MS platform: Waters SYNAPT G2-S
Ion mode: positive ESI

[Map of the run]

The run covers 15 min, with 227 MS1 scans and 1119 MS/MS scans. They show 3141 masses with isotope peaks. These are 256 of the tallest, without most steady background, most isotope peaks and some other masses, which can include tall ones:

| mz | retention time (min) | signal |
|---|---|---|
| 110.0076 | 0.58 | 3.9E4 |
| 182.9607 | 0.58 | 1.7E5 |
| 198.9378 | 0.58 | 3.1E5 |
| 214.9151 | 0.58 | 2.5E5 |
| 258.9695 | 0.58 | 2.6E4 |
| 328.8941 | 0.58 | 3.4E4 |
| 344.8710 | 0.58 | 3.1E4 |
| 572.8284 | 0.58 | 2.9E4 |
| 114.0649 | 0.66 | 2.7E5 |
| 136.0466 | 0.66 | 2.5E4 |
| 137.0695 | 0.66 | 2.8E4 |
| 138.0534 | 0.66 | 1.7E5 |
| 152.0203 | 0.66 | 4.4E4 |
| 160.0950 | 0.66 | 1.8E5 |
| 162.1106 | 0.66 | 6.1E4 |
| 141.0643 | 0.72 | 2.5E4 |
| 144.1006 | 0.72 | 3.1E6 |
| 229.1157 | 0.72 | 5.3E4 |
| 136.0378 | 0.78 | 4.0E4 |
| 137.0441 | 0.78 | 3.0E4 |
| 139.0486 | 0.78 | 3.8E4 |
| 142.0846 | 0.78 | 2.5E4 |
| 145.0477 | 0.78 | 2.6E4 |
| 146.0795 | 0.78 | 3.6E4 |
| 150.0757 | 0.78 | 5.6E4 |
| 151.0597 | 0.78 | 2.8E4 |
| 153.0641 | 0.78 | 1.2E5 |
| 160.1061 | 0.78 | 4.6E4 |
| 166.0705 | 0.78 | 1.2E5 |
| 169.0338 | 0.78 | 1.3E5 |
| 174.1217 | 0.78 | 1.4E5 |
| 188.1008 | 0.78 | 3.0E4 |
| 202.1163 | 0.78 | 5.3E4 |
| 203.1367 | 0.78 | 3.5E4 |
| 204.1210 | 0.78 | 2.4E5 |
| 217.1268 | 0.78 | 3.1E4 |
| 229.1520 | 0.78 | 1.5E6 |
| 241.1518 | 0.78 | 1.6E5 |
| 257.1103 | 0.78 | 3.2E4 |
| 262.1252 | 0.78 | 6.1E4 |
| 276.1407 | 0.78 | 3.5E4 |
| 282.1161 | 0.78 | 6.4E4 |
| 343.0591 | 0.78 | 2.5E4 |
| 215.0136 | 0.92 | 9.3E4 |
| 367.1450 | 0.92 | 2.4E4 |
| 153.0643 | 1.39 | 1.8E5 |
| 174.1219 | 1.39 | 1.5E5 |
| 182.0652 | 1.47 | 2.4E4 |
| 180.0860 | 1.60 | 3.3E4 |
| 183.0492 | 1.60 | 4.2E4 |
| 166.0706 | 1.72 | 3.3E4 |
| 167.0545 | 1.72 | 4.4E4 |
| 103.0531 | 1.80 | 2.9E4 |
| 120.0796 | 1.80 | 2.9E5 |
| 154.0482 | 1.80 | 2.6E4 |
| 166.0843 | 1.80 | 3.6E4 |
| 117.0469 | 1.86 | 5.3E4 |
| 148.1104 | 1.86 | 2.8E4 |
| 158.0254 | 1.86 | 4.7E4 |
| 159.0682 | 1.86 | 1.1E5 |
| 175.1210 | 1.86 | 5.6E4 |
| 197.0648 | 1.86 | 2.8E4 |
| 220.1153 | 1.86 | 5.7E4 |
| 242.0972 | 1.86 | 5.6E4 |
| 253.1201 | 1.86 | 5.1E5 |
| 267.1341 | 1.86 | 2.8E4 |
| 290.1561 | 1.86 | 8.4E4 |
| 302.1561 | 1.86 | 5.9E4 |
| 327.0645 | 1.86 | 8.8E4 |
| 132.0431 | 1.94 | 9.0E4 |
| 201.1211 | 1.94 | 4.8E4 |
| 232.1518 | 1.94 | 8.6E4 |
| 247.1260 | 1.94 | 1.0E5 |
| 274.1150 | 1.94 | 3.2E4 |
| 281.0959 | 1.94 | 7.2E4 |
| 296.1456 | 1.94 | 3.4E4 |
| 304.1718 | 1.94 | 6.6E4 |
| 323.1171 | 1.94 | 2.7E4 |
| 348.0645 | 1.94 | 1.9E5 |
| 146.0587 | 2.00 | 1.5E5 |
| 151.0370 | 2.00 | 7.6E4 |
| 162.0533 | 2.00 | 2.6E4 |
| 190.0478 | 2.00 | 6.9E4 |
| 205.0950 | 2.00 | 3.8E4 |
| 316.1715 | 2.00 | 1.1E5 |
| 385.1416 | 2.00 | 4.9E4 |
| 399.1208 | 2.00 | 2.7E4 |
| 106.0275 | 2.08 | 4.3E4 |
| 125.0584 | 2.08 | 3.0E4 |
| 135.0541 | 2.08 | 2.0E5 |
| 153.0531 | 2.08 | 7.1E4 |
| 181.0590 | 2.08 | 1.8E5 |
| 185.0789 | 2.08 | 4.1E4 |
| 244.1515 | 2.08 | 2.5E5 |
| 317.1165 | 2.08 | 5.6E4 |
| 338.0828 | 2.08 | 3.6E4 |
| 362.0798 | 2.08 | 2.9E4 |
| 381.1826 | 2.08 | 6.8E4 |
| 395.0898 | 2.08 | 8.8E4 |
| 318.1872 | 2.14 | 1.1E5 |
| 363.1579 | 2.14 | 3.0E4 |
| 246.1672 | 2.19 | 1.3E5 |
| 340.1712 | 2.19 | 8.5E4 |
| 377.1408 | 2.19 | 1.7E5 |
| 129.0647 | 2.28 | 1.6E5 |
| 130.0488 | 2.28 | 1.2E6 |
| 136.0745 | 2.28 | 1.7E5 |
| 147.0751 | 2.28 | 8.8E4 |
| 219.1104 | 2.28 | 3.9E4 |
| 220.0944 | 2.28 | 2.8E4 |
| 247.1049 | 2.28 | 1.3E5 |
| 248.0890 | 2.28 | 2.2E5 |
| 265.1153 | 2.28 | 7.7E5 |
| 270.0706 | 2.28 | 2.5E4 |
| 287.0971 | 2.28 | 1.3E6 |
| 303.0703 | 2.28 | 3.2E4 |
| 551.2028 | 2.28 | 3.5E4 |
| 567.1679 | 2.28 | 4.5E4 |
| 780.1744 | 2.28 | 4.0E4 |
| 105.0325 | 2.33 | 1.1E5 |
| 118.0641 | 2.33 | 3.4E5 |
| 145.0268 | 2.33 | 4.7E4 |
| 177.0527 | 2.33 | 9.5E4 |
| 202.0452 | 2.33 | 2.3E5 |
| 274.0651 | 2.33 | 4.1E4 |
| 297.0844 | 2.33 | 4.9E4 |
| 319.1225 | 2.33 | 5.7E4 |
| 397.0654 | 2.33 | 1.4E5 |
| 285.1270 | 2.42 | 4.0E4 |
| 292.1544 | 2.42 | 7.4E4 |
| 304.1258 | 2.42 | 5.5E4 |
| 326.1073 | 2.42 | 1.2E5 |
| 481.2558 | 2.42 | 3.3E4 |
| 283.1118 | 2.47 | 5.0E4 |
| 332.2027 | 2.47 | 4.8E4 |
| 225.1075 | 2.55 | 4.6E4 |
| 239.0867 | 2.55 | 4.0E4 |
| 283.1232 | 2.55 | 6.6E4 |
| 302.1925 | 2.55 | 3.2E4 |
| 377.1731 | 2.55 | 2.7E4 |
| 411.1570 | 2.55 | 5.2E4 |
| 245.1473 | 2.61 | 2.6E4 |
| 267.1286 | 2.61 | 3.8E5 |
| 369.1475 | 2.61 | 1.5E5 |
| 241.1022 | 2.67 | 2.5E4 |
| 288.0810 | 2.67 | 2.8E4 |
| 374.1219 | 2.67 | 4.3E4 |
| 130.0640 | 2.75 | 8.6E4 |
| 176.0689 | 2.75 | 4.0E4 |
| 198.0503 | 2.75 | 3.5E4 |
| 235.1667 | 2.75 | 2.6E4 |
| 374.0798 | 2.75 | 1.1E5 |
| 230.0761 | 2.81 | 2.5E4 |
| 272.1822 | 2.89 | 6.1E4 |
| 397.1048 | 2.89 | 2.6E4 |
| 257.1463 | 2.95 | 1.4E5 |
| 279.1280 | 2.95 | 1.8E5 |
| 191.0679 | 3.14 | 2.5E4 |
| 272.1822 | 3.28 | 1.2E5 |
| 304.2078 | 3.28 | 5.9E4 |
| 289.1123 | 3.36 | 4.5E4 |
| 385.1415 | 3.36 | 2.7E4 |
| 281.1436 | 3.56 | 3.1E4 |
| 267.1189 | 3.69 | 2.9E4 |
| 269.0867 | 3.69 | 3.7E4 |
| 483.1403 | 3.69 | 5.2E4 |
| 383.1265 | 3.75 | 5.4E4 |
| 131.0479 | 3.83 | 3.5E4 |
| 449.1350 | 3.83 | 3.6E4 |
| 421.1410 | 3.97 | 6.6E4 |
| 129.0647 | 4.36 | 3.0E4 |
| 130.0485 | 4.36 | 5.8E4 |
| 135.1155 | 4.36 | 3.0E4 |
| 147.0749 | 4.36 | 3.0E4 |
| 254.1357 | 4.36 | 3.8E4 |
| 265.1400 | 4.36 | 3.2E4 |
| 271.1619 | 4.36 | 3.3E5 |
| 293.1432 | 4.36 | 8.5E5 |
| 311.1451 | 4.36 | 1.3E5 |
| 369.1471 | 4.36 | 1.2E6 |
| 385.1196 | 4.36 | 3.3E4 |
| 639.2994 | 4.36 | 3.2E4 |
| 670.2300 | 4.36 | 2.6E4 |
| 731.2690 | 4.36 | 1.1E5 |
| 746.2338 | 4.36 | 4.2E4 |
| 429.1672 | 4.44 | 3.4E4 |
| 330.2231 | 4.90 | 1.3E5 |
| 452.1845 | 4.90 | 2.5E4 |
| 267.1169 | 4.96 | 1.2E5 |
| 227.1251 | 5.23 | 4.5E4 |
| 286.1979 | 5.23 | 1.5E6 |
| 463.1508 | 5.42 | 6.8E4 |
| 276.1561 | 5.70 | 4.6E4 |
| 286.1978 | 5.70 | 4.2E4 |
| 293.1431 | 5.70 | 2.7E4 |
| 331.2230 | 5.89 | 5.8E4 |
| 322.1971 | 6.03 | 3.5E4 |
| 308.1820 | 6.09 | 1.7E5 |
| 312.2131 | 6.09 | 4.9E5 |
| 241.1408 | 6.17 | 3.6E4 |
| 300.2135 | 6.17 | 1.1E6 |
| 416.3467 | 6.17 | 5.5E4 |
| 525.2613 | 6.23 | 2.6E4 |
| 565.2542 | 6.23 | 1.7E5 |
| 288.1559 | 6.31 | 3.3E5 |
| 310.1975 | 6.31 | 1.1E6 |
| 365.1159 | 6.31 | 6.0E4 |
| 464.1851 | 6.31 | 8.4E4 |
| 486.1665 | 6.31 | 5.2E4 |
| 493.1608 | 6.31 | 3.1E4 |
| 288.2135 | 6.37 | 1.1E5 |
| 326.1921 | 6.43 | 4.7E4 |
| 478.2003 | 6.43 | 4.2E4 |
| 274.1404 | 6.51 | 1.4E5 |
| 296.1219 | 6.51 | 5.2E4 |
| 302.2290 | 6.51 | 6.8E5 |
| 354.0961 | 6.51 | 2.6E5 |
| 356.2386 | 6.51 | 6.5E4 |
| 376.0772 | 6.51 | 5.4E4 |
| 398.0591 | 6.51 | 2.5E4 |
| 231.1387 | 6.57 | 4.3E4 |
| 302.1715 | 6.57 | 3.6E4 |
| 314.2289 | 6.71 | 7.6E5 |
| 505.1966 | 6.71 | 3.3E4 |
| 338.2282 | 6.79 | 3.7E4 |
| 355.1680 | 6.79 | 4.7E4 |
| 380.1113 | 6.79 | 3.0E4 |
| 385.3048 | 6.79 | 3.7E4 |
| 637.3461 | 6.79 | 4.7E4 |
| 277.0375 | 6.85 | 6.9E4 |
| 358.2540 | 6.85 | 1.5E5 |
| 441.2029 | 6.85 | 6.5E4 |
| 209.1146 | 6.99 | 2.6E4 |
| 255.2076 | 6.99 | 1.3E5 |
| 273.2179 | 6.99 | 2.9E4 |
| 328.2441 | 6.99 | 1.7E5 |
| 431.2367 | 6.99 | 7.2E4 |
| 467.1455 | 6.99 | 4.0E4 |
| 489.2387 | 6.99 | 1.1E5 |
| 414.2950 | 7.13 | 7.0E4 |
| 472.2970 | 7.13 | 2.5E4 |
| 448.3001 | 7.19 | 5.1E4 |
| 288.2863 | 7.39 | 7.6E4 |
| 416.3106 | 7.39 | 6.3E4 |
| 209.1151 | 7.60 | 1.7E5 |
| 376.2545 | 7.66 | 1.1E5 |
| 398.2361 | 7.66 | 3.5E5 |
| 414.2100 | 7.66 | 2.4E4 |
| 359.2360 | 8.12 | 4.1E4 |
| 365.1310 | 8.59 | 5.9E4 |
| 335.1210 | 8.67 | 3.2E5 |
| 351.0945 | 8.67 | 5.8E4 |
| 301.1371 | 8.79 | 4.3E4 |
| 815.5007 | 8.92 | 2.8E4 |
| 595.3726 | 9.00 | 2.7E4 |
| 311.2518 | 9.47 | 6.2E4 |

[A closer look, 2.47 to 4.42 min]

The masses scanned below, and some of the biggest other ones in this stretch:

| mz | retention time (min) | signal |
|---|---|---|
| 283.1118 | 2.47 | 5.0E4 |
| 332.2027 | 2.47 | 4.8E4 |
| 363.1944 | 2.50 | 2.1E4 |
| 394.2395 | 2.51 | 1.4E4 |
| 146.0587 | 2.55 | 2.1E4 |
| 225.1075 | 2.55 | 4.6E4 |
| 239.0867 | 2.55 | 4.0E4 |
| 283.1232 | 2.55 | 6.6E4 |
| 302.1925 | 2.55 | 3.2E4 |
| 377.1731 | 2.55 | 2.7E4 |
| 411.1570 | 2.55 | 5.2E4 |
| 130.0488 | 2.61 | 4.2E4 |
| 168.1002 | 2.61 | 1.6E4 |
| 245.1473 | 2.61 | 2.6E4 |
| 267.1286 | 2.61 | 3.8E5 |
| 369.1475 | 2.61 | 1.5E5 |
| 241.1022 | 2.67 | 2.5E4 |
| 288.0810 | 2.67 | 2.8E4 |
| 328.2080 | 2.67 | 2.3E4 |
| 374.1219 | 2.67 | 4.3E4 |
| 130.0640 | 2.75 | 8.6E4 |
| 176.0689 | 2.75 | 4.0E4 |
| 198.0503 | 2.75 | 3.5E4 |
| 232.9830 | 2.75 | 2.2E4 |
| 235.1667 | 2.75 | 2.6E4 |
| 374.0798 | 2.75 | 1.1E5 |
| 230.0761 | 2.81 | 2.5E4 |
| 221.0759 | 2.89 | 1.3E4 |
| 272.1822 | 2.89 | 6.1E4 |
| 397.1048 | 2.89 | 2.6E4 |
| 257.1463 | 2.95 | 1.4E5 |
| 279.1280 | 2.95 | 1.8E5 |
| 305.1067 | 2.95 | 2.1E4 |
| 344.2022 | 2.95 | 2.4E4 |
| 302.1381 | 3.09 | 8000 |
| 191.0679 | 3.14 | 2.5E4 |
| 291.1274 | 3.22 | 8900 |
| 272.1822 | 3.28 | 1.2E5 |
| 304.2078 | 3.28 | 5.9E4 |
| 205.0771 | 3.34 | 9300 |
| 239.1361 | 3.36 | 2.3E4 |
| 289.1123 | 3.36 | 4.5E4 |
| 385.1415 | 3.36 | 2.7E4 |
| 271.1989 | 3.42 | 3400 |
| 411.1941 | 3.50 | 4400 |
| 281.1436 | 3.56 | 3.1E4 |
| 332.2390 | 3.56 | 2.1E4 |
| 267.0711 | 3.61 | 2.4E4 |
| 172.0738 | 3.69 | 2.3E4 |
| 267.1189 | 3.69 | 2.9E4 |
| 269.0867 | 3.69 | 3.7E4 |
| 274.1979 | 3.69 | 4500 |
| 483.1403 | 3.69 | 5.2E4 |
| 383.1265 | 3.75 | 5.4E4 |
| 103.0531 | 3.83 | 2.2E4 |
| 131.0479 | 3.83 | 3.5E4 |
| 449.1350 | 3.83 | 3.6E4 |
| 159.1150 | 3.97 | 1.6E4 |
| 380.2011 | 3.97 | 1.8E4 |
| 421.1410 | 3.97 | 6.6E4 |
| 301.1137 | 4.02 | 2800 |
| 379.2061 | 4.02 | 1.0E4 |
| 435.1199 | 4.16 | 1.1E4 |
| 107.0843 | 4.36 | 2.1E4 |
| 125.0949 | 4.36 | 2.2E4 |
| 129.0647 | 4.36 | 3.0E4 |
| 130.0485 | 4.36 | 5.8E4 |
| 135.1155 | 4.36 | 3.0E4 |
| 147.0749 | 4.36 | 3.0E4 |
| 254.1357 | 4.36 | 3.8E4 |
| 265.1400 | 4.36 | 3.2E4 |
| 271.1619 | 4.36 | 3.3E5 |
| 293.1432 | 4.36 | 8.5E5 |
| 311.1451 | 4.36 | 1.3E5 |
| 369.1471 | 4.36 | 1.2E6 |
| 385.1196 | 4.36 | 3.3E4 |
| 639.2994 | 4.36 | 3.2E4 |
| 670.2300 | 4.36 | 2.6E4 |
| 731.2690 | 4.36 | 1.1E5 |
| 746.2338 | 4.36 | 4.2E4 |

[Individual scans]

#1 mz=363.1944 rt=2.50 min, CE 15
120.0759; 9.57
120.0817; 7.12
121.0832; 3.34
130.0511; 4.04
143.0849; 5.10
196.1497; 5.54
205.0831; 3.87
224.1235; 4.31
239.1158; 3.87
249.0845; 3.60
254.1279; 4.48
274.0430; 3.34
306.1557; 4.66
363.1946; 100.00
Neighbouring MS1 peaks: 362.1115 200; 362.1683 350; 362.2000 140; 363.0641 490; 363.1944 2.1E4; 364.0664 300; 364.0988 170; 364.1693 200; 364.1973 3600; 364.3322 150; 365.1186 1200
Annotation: By mass alone: 120.0817 C8H10N+. Possible markers: 120.0817 (phenylalanine immonium). Formula: undetermined. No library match.

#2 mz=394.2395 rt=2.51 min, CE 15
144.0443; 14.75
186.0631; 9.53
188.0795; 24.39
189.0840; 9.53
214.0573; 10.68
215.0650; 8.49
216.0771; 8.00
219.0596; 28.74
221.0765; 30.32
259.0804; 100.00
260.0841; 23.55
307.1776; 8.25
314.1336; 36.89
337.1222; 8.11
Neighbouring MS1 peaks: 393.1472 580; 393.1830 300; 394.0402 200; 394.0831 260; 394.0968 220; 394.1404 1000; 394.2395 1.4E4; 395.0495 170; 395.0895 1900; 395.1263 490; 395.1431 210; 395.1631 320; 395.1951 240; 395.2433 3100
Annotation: Formula: undetermined. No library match.

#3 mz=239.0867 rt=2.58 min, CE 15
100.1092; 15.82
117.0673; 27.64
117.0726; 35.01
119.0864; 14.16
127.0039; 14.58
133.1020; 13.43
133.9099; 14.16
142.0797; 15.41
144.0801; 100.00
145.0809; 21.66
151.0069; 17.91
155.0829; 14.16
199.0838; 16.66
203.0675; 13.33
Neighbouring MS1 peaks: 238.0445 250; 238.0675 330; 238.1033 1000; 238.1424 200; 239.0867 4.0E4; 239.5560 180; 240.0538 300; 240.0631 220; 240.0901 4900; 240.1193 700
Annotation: By mass alone: 133.1020 C10H13+, 119.0864 C9H11+. Formula: undetermined. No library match.

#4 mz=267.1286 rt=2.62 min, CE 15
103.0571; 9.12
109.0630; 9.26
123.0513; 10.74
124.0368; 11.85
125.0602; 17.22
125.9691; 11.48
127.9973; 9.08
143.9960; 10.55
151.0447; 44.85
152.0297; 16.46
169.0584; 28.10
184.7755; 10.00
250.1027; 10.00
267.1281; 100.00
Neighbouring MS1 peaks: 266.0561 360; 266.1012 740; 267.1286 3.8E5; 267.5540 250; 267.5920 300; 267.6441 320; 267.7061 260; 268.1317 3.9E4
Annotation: Precursor loses NH3 to 250.1027. Formula: undetermined. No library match.

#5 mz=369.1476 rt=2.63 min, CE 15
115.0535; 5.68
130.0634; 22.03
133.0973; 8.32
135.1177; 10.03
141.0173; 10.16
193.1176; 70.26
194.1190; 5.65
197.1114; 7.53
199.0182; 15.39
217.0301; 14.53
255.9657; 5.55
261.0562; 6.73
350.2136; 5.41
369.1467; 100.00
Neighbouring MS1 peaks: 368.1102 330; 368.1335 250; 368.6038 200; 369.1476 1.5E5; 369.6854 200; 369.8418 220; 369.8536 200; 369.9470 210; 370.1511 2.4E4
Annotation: Precursor loses C6H8O6 to 193.1176. By mass alone: 135.1177 C10H15+. Formula: undetermined. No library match.

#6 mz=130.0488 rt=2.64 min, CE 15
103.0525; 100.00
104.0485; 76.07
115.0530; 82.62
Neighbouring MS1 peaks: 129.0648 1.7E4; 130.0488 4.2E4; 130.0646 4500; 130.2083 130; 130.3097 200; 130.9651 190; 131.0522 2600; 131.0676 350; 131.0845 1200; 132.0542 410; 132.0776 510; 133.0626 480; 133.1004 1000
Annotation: Best ion formula, uncertain: C5H8NO3+. A better scan would help confirm this. Some main peaks are unassigned, so the spectrum may be mixed.

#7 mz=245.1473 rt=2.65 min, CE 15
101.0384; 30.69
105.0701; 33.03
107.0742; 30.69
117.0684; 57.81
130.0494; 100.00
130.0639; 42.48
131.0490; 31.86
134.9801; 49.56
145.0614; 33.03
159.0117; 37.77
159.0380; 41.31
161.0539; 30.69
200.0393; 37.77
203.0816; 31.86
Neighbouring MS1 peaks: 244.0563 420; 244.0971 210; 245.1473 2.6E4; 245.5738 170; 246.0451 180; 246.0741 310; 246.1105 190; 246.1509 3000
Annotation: Best ion formula, uncertain: C11H21N2O4+. Another ion of the same compound would help confirm this. Some main peaks are unassigned, so the spectrum may be mixed.

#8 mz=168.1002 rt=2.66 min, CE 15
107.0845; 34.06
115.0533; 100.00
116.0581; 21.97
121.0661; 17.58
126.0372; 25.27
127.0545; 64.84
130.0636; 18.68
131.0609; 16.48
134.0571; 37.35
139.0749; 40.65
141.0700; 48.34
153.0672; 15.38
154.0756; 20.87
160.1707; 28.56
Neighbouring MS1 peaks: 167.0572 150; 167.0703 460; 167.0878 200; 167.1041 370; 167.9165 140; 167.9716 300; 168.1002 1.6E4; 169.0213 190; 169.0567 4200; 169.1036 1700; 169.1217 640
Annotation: Best ion formula, uncertain: C9H14NO2+. A better scan would help confirm this. Some main peaks are unassigned, so the spectrum may be mixed.

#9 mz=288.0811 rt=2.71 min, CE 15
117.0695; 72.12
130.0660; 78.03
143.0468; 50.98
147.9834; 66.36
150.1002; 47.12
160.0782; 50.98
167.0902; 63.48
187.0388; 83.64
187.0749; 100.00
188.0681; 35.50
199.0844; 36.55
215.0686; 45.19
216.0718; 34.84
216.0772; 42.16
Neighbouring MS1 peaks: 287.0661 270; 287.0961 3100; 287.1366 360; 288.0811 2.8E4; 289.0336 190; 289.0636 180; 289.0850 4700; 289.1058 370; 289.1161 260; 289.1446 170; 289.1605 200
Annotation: By mass alone: 130.0660 C9H8N+. Possible markers: 130.0660 (indole methylene). Formula: undetermined. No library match.

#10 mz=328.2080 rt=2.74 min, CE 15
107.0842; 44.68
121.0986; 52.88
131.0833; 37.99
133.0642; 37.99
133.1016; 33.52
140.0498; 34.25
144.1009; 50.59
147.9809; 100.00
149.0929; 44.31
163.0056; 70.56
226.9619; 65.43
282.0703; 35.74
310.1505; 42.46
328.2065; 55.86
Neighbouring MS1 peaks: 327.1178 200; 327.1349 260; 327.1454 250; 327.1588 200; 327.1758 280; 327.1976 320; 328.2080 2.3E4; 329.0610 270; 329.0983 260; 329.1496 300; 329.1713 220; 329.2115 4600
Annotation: By mass alone: 133.1016 C10H13+. Formula: undetermined. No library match.

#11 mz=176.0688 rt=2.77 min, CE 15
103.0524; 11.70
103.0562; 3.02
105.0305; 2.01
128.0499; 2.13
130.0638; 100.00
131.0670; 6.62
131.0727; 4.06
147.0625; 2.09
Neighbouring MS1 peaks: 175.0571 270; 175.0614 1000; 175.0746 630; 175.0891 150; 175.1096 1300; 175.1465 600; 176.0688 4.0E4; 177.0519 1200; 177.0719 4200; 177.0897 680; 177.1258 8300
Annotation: Precursor loses CH2O2 to 130.0638. Best ion formula, uncertain: C10H10NO2+. A better scan would help confirm this.

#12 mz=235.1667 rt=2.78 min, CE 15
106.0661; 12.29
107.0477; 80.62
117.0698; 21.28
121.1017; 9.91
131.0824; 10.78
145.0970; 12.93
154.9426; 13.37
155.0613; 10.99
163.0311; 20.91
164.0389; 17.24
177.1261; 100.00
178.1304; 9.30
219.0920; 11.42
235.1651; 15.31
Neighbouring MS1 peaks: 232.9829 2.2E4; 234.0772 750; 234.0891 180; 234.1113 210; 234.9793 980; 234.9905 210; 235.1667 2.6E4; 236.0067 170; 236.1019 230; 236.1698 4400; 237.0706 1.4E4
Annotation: Formula: undetermined. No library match.

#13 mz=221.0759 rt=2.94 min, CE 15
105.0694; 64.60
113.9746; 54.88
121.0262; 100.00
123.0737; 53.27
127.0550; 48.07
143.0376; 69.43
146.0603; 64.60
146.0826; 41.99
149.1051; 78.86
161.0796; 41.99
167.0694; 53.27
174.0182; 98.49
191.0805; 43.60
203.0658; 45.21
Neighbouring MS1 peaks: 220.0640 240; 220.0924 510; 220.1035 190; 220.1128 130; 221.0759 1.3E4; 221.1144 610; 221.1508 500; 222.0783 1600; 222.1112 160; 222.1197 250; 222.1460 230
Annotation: Precursor loses H2O to 203.0658. By mass alone: 127.0550 C10H7+. Formula: undetermined. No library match.

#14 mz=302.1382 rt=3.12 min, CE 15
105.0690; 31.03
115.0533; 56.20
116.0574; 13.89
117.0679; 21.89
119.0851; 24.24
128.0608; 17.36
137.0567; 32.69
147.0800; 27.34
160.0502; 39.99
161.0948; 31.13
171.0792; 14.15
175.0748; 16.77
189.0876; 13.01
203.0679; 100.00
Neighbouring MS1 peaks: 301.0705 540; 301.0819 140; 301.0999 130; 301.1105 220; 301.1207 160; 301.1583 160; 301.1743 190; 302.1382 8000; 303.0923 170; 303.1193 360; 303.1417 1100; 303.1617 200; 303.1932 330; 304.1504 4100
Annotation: Best ion formula, uncertain: C17H20NO4+.

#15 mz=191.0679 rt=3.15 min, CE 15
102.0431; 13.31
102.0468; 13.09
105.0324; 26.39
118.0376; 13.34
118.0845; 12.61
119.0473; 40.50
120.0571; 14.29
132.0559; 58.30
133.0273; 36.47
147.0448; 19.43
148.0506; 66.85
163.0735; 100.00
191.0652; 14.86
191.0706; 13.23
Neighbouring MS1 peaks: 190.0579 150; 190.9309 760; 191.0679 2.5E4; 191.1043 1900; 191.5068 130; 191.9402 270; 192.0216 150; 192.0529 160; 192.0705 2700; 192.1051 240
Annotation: Precursor loses CO to 163.0735. Best ion formula, uncertain: C9H12NaO3+.

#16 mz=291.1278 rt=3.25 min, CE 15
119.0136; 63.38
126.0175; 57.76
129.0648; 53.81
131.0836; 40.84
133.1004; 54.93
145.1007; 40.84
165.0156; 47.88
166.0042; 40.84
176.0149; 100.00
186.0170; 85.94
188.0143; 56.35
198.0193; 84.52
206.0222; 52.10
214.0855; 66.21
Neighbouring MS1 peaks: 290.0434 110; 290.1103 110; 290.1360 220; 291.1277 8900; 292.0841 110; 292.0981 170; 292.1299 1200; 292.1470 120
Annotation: Formula: undetermined. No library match.

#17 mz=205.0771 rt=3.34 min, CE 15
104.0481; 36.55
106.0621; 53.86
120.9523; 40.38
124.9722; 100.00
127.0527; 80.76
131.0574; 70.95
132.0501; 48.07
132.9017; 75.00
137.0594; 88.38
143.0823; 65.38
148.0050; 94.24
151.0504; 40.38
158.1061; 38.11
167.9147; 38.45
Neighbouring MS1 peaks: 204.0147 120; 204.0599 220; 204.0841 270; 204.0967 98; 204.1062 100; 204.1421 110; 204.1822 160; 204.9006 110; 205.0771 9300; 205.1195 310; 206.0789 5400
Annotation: Best ion formula, uncertain: C12H11O3+. What was isolated is the M+2 isotope of that ion.

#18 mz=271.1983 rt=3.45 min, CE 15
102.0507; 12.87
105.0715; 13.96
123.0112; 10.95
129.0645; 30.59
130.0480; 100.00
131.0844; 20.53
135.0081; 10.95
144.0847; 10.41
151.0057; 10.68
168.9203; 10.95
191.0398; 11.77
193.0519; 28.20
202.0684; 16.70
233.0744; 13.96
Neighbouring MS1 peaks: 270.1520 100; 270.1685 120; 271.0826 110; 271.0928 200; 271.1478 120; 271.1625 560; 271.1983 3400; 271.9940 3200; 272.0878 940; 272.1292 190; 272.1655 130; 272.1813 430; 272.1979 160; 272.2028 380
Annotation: Formula: undetermined. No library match.

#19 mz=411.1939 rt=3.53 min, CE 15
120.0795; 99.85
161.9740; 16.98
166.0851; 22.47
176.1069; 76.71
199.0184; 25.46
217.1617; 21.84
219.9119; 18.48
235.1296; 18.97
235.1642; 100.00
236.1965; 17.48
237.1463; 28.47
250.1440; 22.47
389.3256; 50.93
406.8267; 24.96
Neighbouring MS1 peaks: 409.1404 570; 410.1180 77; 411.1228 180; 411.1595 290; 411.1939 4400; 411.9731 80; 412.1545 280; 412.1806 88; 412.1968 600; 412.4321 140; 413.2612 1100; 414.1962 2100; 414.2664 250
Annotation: Precursor loses C6H8O6 to 235.1642. Formula candidates: C20H31N2O5S+ 0.08. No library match.

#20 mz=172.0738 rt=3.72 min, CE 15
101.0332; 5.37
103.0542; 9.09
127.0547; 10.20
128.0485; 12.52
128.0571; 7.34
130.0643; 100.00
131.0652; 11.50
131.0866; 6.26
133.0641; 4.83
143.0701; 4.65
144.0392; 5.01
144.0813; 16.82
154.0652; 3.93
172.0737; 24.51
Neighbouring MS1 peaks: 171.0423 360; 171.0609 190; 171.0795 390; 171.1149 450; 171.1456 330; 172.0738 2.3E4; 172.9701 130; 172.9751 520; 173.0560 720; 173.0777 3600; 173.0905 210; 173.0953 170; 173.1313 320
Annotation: Ion C11H10NO+, likely [M+H]+ of C11H9NO; structure open.

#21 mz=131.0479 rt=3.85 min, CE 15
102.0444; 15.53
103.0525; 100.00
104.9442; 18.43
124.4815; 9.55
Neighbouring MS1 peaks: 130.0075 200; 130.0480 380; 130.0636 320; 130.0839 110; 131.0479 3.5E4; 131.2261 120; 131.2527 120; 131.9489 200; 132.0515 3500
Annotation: Precursor loses CO to 103.0525. Ion formula C9H7O+; adduct and structure open. A better scan would help confirm this.

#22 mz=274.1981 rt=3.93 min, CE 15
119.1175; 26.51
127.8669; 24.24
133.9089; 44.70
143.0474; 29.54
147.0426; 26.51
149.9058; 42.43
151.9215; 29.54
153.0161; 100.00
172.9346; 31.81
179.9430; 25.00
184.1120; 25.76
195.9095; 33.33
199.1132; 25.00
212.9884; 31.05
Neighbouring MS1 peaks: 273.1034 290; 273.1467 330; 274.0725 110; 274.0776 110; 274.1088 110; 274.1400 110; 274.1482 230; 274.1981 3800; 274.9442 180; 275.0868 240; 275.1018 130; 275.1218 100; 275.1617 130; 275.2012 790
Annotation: Formula: undetermined. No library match.

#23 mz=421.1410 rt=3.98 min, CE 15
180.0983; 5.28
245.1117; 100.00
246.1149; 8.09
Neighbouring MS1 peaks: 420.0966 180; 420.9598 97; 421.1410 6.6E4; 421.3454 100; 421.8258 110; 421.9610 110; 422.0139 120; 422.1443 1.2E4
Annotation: Precursor loses C6H8O6 to 245.1117. Formula candidates: C20H25N2O6S+ 0.10. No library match.

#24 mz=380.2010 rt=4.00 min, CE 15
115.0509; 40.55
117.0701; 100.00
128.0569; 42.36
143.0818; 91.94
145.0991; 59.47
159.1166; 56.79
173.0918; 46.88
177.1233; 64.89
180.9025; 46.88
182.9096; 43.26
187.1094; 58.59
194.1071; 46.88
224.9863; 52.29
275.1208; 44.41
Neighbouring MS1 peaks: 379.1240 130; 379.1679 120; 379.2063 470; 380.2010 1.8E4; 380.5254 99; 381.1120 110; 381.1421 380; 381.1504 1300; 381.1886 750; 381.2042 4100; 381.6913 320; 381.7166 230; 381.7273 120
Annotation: Precursor loses C8H13NO5 to 177.1233. By mass alone: 117.0701 C9H9+. Formula: undetermined. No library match.

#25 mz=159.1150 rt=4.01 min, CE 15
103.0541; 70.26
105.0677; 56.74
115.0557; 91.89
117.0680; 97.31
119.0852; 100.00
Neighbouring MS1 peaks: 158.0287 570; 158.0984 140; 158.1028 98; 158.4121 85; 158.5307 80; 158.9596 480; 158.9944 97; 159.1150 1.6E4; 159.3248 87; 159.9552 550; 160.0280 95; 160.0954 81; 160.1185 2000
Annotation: Precursor loses C3H6 to 117.0680. Best ion formula, uncertain: C10H16Na+.

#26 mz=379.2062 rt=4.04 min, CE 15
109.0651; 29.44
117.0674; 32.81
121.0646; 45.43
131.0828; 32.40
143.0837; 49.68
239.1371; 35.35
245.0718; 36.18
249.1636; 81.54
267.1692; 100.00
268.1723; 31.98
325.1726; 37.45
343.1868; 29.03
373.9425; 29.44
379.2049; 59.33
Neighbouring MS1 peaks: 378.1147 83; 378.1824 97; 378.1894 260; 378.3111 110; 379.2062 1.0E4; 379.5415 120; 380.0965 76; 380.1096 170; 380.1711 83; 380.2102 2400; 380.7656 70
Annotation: Precursor loses 2 H2O to 343.1868. Formula: undetermined. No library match.

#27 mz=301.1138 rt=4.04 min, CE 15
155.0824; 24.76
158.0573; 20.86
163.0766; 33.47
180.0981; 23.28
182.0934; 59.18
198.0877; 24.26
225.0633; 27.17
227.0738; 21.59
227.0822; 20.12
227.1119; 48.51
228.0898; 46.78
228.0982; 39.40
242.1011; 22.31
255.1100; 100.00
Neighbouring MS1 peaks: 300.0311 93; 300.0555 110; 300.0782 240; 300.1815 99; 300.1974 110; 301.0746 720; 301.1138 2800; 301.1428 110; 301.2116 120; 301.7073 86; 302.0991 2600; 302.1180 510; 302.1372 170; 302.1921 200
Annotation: Precursor loses CH2O2 to 255.1100. Formula candidates: C11H17N4O6+ 0.16. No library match.

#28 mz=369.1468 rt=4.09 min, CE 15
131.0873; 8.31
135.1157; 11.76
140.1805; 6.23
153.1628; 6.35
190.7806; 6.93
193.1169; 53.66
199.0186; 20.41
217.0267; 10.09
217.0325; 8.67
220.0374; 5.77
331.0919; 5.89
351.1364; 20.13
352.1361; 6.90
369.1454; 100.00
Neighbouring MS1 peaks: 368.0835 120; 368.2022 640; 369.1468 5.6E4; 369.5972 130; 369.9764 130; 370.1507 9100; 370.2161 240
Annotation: Precursor loses H2O to 351.1364, C6H8O6 to 193.1169. By mass alone: 153.1628 C11H21+. Formula candidates: C17H25N2O5S+ 0.25. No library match.

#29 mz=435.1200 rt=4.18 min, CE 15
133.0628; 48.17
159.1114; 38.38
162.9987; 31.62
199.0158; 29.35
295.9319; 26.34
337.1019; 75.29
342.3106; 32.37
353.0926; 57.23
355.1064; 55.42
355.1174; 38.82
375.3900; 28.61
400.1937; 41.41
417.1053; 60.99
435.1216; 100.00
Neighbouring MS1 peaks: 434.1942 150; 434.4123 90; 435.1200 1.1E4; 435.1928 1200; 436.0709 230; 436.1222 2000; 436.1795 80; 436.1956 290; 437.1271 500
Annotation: Formula: undetermined. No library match.

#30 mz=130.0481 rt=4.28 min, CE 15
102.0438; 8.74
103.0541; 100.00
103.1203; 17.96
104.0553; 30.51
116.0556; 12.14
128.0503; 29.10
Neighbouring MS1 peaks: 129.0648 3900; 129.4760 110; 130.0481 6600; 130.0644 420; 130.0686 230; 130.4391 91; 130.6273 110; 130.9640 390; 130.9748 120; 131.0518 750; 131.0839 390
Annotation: Formula: undetermined. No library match.

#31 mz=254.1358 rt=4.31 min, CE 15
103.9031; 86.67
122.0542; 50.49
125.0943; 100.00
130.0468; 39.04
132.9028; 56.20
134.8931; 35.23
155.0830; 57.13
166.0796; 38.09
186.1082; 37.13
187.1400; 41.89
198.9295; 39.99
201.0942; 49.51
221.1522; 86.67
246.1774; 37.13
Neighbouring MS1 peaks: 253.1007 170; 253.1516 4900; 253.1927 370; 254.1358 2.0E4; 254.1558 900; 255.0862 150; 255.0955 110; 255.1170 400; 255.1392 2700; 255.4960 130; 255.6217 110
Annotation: Precursor loses C5H7NO3 to 125.0943. Formula: undetermined. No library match.

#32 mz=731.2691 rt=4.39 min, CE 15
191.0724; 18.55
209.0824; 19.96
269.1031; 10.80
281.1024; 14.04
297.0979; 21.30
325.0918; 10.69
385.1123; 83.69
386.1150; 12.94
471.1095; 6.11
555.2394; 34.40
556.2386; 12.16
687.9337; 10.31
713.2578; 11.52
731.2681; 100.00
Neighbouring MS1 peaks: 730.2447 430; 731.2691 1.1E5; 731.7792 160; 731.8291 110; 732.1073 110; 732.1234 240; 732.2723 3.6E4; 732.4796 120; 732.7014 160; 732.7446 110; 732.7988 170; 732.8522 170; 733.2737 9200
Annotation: Ion C38H45F2O10S+; neutral C38H44F2O10S, RDBE 16; structure open.

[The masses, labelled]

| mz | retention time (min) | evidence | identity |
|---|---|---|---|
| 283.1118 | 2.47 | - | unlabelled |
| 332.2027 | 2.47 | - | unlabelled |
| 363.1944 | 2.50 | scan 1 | unlabelled |
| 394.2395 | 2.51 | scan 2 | unlabelled |
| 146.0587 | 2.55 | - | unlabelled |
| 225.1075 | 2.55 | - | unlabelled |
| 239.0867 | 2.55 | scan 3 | unlabelled |
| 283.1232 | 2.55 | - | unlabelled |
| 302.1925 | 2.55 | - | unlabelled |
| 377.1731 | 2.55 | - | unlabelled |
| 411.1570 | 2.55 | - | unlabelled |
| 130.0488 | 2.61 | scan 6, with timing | C5H8NO3+, probably an in-source fragment of the molecule that gives 245.1473 (tentatively C11H21N2O4+) |
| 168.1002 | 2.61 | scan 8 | tentatively C9H14NO2+ (the spectrum may be mixed) |
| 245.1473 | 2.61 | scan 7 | tentatively C11H21N2O4+ (the spectrum may be mixed) |
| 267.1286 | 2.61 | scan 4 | unlabelled |
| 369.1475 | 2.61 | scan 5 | unlabelled |
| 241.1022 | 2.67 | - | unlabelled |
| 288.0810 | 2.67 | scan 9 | unlabelled |
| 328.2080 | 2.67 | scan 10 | unlabelled |
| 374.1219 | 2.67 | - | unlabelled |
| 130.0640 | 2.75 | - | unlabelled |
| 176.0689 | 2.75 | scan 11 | tentatively C10H10NO2+ |
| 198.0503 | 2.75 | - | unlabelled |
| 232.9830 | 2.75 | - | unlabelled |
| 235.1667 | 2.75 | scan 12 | unlabelled |
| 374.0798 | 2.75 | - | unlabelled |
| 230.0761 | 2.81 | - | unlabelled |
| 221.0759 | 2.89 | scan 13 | unlabelled |
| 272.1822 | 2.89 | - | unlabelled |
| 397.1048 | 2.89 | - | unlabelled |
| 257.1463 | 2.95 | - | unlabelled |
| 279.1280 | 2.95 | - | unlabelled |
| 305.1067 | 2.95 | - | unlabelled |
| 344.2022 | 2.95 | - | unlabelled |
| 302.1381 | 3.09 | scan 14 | tentatively C17H20NO4+ |
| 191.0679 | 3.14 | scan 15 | tentatively C9H12NaO3+ |
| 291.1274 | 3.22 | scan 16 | unlabelled |
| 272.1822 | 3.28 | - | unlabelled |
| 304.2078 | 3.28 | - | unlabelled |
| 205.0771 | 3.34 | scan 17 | perhaps an isotope peak of C12H11O3+ |
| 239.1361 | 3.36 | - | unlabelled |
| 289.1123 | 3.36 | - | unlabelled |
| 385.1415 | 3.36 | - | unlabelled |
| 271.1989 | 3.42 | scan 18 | unlabelled |
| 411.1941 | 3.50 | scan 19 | unlabelled |
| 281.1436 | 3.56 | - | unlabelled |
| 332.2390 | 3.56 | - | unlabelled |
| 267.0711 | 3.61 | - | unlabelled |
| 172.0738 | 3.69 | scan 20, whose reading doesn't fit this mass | unlabelled |
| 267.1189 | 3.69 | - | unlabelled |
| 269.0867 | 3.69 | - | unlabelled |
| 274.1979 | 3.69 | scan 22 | unlabelled |
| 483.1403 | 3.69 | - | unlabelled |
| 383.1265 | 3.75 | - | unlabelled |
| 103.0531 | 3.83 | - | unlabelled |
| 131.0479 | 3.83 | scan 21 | probably C9H7O+ |
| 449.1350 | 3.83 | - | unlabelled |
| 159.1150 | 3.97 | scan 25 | tentatively C10H16Na+ |
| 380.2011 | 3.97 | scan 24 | unlabelled |
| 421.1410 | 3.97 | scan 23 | unlabelled |
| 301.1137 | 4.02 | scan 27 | unlabelled |
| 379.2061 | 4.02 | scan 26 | unlabelled |
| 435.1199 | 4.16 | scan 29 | unlabelled |
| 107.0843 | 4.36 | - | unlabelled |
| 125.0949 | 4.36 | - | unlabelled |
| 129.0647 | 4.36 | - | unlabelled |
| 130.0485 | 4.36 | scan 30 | unlabelled |
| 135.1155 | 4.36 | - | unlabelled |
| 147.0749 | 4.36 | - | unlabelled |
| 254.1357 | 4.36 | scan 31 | unlabelled |
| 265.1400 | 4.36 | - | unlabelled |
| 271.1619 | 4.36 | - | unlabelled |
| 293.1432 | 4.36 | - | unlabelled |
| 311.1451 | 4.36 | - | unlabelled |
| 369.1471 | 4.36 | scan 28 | unlabelled |
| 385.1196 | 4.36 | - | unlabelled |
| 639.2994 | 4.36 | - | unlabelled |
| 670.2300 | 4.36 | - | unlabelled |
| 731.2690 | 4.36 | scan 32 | C38H45F2O10S+ |
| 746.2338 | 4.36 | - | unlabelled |